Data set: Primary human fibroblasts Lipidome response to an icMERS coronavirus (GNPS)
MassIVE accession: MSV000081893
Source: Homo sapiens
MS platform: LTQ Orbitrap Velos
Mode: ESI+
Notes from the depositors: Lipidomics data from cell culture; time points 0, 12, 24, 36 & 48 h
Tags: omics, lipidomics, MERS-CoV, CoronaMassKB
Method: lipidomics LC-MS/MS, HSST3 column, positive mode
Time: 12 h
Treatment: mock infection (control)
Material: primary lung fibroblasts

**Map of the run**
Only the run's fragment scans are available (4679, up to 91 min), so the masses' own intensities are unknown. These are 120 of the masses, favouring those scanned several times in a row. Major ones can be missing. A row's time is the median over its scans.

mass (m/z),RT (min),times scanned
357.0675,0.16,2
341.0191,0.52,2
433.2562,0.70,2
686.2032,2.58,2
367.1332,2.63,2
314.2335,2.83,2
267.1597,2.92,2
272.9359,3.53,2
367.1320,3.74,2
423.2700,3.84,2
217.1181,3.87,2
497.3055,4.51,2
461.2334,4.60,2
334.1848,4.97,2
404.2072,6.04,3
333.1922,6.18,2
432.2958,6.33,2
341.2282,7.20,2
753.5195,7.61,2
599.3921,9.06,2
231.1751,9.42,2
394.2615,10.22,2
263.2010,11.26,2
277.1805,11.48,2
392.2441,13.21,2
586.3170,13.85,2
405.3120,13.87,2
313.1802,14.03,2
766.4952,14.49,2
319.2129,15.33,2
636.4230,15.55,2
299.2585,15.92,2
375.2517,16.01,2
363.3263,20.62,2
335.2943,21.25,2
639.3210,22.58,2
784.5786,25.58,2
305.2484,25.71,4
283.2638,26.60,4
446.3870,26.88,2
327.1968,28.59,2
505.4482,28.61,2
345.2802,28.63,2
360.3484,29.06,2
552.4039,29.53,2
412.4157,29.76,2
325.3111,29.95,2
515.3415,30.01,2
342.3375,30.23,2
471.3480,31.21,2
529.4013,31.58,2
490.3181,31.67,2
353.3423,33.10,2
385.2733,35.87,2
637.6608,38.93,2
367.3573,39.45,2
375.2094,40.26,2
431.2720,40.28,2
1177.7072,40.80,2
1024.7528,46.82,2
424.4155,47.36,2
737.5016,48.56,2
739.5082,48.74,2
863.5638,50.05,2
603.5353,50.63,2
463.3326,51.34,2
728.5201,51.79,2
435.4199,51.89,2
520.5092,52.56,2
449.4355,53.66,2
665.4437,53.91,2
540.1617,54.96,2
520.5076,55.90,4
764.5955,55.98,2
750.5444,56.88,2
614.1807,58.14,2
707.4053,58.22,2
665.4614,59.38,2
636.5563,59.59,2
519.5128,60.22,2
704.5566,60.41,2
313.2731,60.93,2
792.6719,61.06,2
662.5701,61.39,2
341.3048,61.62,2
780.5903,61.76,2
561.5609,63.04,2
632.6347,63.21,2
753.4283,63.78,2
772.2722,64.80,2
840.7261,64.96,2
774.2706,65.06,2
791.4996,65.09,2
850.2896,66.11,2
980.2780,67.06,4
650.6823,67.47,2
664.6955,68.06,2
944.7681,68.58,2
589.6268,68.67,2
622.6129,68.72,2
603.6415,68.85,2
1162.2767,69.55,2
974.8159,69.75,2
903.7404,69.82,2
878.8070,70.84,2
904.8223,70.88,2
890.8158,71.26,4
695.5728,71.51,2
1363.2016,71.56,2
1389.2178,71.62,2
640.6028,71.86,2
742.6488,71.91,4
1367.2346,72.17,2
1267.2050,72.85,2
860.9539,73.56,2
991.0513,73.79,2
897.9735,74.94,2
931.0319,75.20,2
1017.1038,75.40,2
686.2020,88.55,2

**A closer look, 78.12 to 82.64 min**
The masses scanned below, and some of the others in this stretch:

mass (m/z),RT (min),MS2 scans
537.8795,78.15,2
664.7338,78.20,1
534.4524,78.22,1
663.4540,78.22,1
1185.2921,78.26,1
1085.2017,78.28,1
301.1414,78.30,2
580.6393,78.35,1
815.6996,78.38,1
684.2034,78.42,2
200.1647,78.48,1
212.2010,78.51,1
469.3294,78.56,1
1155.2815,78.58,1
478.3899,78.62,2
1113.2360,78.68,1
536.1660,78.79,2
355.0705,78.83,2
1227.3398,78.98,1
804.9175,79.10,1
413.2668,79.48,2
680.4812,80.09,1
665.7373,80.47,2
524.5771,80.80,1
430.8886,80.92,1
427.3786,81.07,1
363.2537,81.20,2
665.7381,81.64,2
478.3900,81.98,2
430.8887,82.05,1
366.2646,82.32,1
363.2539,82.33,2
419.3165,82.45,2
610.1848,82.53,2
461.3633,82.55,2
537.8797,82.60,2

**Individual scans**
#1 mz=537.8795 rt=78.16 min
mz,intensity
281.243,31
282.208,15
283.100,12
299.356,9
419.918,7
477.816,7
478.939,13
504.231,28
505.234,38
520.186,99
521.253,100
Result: Likely inorganic or metal-containing ion. This scan alone may not settle the call.

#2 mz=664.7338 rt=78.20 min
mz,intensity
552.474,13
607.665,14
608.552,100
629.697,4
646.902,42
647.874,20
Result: Likely inorganic or metal-containing ion. This scan alone may not settle the call.

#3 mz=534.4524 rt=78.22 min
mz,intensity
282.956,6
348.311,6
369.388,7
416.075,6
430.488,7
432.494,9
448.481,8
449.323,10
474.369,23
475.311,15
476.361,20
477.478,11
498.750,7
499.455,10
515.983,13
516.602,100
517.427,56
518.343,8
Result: Ion formula probably C33H60NO4+.

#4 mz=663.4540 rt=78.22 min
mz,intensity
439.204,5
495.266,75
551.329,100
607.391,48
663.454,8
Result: [M+H]+ of C42H63O4P; probably Tris(2,4-di-tert-butylphenyl)phosphate, CC(C)(C)c1ccc(OP(=O)(Oc2ccc(C(C)(C)C)cc2C(C)(C)C)Oc2ccc(C(C)(C)C)cc2C(C)(C)C)c(C(C)(C)C)c1 or a near isomer.
Chance of each structure for C42H63O4P [M+H]+: Tris(2,4-di-tert-butylphenyl)phosphate, CC(C)(C)c1ccc(OP(=O)(Oc2ccc(C(C)(C)C)cc2C(C)(C)C)Oc2ccc(C(C)(C)C)cc2C(C)(C)C)c(C(C)(C)C)c1 0.49 | tris(3,5-ditert-butylphenyl) phosphate, CC(C)(C)c1cc(OP(=O)(Oc2cc(C(C)(C)C)cc(C(C)(C)C)c2)Oc2cc(C(C)(C)C)cc(C(C)(C)C)c2)cc(C(C)(C)C)c1 0.04 | other 0.47
Peak assignments: 439.204 C26H32O4P+ | 495.266 C30H40O4P+ | 551.329 C34H48O4P+ | 607.391 C38H56O4P+ loss of C4H8 | 663.454 precursor

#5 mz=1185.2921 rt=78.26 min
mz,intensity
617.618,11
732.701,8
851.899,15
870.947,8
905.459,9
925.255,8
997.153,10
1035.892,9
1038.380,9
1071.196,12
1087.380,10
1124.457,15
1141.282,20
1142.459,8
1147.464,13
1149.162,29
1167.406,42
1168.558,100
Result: Ion formula probably C54H57O30+.

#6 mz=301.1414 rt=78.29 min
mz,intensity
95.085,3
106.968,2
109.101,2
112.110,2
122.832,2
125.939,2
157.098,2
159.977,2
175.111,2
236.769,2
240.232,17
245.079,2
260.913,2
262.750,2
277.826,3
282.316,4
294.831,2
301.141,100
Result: The ion is C16H22NaO4+. Another ion of the same compound would help confirm this.

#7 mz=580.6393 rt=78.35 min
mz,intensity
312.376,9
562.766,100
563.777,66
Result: Ion formula probably C39H82NO+.

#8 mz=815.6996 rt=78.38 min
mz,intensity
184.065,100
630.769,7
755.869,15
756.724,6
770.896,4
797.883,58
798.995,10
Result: Ion formula probably C47H96N2O6P+.

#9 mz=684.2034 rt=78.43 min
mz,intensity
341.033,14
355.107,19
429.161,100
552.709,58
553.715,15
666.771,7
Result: Likely siloxane background ion. This scan alone may not settle the call.

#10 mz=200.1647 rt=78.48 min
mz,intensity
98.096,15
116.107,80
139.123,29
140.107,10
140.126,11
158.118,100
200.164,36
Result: Likely formula C11H21NO2 ([M+H]+, ion C11H22NO2+).
Peak assignments: 98.096 C6H12N+ | 116.107 C6H14NO+ loss of C5H8O | 140.107 C8H14NO+ loss of C3H8O | 158.118 C8H16NO2+ loss of C3H6 | 200.164 precursor

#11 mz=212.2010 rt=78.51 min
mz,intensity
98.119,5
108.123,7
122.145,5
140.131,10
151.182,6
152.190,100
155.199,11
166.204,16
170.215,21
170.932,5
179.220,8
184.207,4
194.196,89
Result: Ion formula probably C13H26NO+. Much of the strong signal is not assigned to this ion.

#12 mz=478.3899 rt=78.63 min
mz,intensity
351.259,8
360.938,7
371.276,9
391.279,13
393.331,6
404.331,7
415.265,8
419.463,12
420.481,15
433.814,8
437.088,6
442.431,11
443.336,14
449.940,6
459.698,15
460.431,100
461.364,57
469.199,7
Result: Ion formula probably C29H52NO4+.

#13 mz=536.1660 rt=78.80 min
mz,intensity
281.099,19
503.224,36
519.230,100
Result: Likely siloxane background ion. This scan alone may not settle the call.

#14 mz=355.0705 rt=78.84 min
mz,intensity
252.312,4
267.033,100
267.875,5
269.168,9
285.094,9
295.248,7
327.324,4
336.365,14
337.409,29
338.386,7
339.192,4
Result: Likely siloxane background ion. This scan alone may not settle the call.

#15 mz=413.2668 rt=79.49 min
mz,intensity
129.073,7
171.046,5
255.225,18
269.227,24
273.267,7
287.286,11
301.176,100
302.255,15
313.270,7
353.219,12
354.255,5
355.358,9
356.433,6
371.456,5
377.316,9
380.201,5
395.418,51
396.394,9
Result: Ion formula probably C24H38NaO4+.
Peak assignments: 269.227 C20H29+ | 301.176 C17H26NaO3+

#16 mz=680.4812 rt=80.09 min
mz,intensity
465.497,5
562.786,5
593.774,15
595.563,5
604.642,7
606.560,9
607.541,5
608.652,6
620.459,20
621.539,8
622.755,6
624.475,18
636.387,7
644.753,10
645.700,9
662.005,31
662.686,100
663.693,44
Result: Ion formula probably C42H67NO4P+. Another ion of the same compound would help confirm this.

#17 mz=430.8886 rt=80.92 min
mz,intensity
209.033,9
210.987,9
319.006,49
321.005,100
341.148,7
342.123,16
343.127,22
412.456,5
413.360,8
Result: Likely inorganic or metal-containing ion. This scan alone may not settle the call.

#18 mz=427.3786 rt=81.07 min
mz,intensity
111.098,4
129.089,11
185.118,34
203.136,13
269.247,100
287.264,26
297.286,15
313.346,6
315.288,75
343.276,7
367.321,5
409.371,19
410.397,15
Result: The ion is C26H51O4+.
Chance of each structure for C26H50O4 [M+H]+: Dioctyl sebacate, CCCCCCCCOC(=O)CCCCCCCCC(=O)OCCCCCCCC 0.22 | bis (2ethylhexyl) sebacate, CCCCC(CC)COC(=O)CCCCCCCCC(=O)OCC(CC)CCCC 0.03 | other 0.75
Peak assignments: 185.118 C10H17O3+ | 269.247 C17H33O2+ | 313.346 C21H45O+ | 315.288 C19H39O3+ | 367.321 C23H43O3+ loss of C3H8O

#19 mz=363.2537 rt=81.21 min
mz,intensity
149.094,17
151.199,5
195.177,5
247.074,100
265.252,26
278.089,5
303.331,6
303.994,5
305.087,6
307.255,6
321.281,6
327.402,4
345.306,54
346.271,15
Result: Ion formula probably C22H35O4+. Much of the strong signal is not assigned to this ion.

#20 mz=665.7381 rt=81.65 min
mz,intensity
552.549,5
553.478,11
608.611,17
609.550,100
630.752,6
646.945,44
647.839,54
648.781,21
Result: Likely inorganic or metal-containing ion. This scan alone may not settle the call.

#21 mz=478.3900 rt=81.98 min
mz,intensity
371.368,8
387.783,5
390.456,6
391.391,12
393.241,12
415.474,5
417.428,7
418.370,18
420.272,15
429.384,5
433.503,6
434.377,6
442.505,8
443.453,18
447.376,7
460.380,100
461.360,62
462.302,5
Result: The ion is C29H52NO4+.
Peak assignments: 371.368 C27H47+ | 391.391 C27H51O+ loss of C2HNO3 | 418.370 C27H48NO2+ loss of C2H4O2 | 460.380 C29H50NO3+ loss of H2O | 461.360 C29H49O4+ loss of NH3

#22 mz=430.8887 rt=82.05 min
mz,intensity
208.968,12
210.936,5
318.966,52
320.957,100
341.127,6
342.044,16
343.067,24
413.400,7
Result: Likely inorganic or metal-containing ion. This scan alone may not settle the call.

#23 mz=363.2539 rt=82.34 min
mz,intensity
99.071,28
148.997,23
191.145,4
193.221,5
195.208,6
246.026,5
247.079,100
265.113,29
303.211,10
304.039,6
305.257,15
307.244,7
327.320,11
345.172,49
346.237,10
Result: The ion is C22H35O4+. This scan alone may not settle the call. Much of the strong signal is not assigned to this ion.

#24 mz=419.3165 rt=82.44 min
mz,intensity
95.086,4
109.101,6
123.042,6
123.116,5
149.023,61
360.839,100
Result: Likely formula C26H42O4 ([M+H]+, ion C26H43O4+). Much of the strong signal is not assigned to this ion.

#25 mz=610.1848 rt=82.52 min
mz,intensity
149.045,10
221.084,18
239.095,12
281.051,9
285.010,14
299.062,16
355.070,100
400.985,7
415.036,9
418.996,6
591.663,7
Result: Likely siloxane background ion.

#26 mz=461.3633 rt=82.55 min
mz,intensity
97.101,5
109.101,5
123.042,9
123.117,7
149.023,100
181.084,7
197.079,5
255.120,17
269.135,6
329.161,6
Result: Likely formula C29H48O4 ([M+H]+, ion C29H49O4+). This scan alone may not settle the call.
Chance of each structure for C29H48O4 [M+H]+: 1-O-decyl 2-O-undecyl benzene-1,2-dicarboxylate, CCCCCCCCCCCOC(=O)c1ccccc1C(=O)OCCCCCCCCCC 0.18 | 2-henicosoxycarbonylbenzoic acid, CCCCCCCCCCCCCCCCCCCCCOC(=O)c1ccccc1C(=O)O 0.07 | 1-O-decyl 2-O-(9-methyldecyl) benzene-1,2-dicarboxylate, CCCCCCCCCCOC(=O)c1ccccc1C(=O)OCCCCCCCCC(C)C 0.03 | other 0.72
Peak assignments: 97.101 C7H13+ | 109.101 C8H13+ | 123.117 C9H15+ | 149.023 C8H5O3+

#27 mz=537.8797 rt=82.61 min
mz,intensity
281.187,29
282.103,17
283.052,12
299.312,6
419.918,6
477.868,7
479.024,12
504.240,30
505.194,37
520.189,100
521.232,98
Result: Likely inorganic or metal-containing ion. This scan alone may not settle the call.

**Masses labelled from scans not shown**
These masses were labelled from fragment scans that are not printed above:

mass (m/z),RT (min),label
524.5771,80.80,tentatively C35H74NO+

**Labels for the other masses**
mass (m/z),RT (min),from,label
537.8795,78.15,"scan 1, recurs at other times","probably an inorganic or metal-containing ion (perhaps background, or a peak's tail)"
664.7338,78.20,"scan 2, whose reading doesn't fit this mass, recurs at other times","unassigned (perhaps background, or a peak's tail)"
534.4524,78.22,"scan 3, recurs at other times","tentatively C33H60NO4+ (perhaps background, or a peak's tail)"
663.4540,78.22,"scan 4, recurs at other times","likely Tris(2,4-di-tert-butylphenyl)phosphate or an isomer, C42H63O4P [M+H]+, usually a lab contaminant (perhaps background, or a peak's tail)"
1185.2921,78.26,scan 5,tentatively C54H57O30+
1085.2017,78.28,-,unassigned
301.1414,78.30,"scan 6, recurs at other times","probably C16H22NaO4+ (perhaps background, or a peak's tail)"
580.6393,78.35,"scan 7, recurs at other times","tentatively C39H82NO+ (perhaps background, or a peak's tail)"
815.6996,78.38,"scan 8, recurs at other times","tentatively C47H96N2O6P+ (perhaps background, or a peak's tail)"
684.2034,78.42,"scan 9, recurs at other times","probably a siloxane background ion (perhaps background, or a peak's tail)"
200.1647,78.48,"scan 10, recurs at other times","probably C11H21NO2 [M+H]+ (perhaps background, or a peak's tail)"
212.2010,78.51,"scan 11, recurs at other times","tentatively C13H26NO+ (the spectrum may be mixed) (perhaps background, or a peak's tail)"
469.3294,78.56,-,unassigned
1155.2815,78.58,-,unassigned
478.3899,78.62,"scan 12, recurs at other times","tentatively C29H52NO4+ (perhaps background, or a peak's tail)"
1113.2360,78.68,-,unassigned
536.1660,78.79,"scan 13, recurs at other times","probably a siloxane background ion (perhaps background, or a peak's tail)"
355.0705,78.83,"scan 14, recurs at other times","probably a siloxane background ion (perhaps background, or a peak's tail)"
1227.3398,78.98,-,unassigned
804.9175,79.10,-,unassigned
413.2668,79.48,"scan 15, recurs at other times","tentatively C24H38NaO4+ (perhaps background, or a peak's tail)"
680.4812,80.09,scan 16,tentatively C42H67NO4P+
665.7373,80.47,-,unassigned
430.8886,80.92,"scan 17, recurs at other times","probably an inorganic or metal-containing ion (perhaps background, or a peak's tail)"
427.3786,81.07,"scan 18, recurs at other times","C26H51O4+ (perhaps background, or a peak's tail)"
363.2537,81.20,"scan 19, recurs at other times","tentatively C22H35O4+ (the spectrum may be mixed) (perhaps background, or a peak's tail)"
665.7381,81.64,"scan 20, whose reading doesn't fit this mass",unassigned
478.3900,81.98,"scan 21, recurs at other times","C29H52NO4+ (perhaps background, or a peak's tail)"
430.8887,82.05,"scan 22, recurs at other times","probably an inorganic or metal-containing ion (perhaps background, or a peak's tail)"
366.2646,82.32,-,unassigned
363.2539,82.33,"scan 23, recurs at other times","probably C22H35O4+ (the spectrum may be mixed) (perhaps background, or a peak's tail)"
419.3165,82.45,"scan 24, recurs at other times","probably C26H42O4 [M+H]+ (the spectrum may be mixed) (perhaps background, or a peak's tail)"
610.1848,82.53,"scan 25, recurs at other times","probably a siloxane background ion (perhaps background, or a peak's tail)"
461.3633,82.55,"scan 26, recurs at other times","probably C29H48O4 [M+H]+ (perhaps background, or a peak's tail)"
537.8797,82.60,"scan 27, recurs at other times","probably an inorganic or metal-containing ion (perhaps background, or a peak's tail)"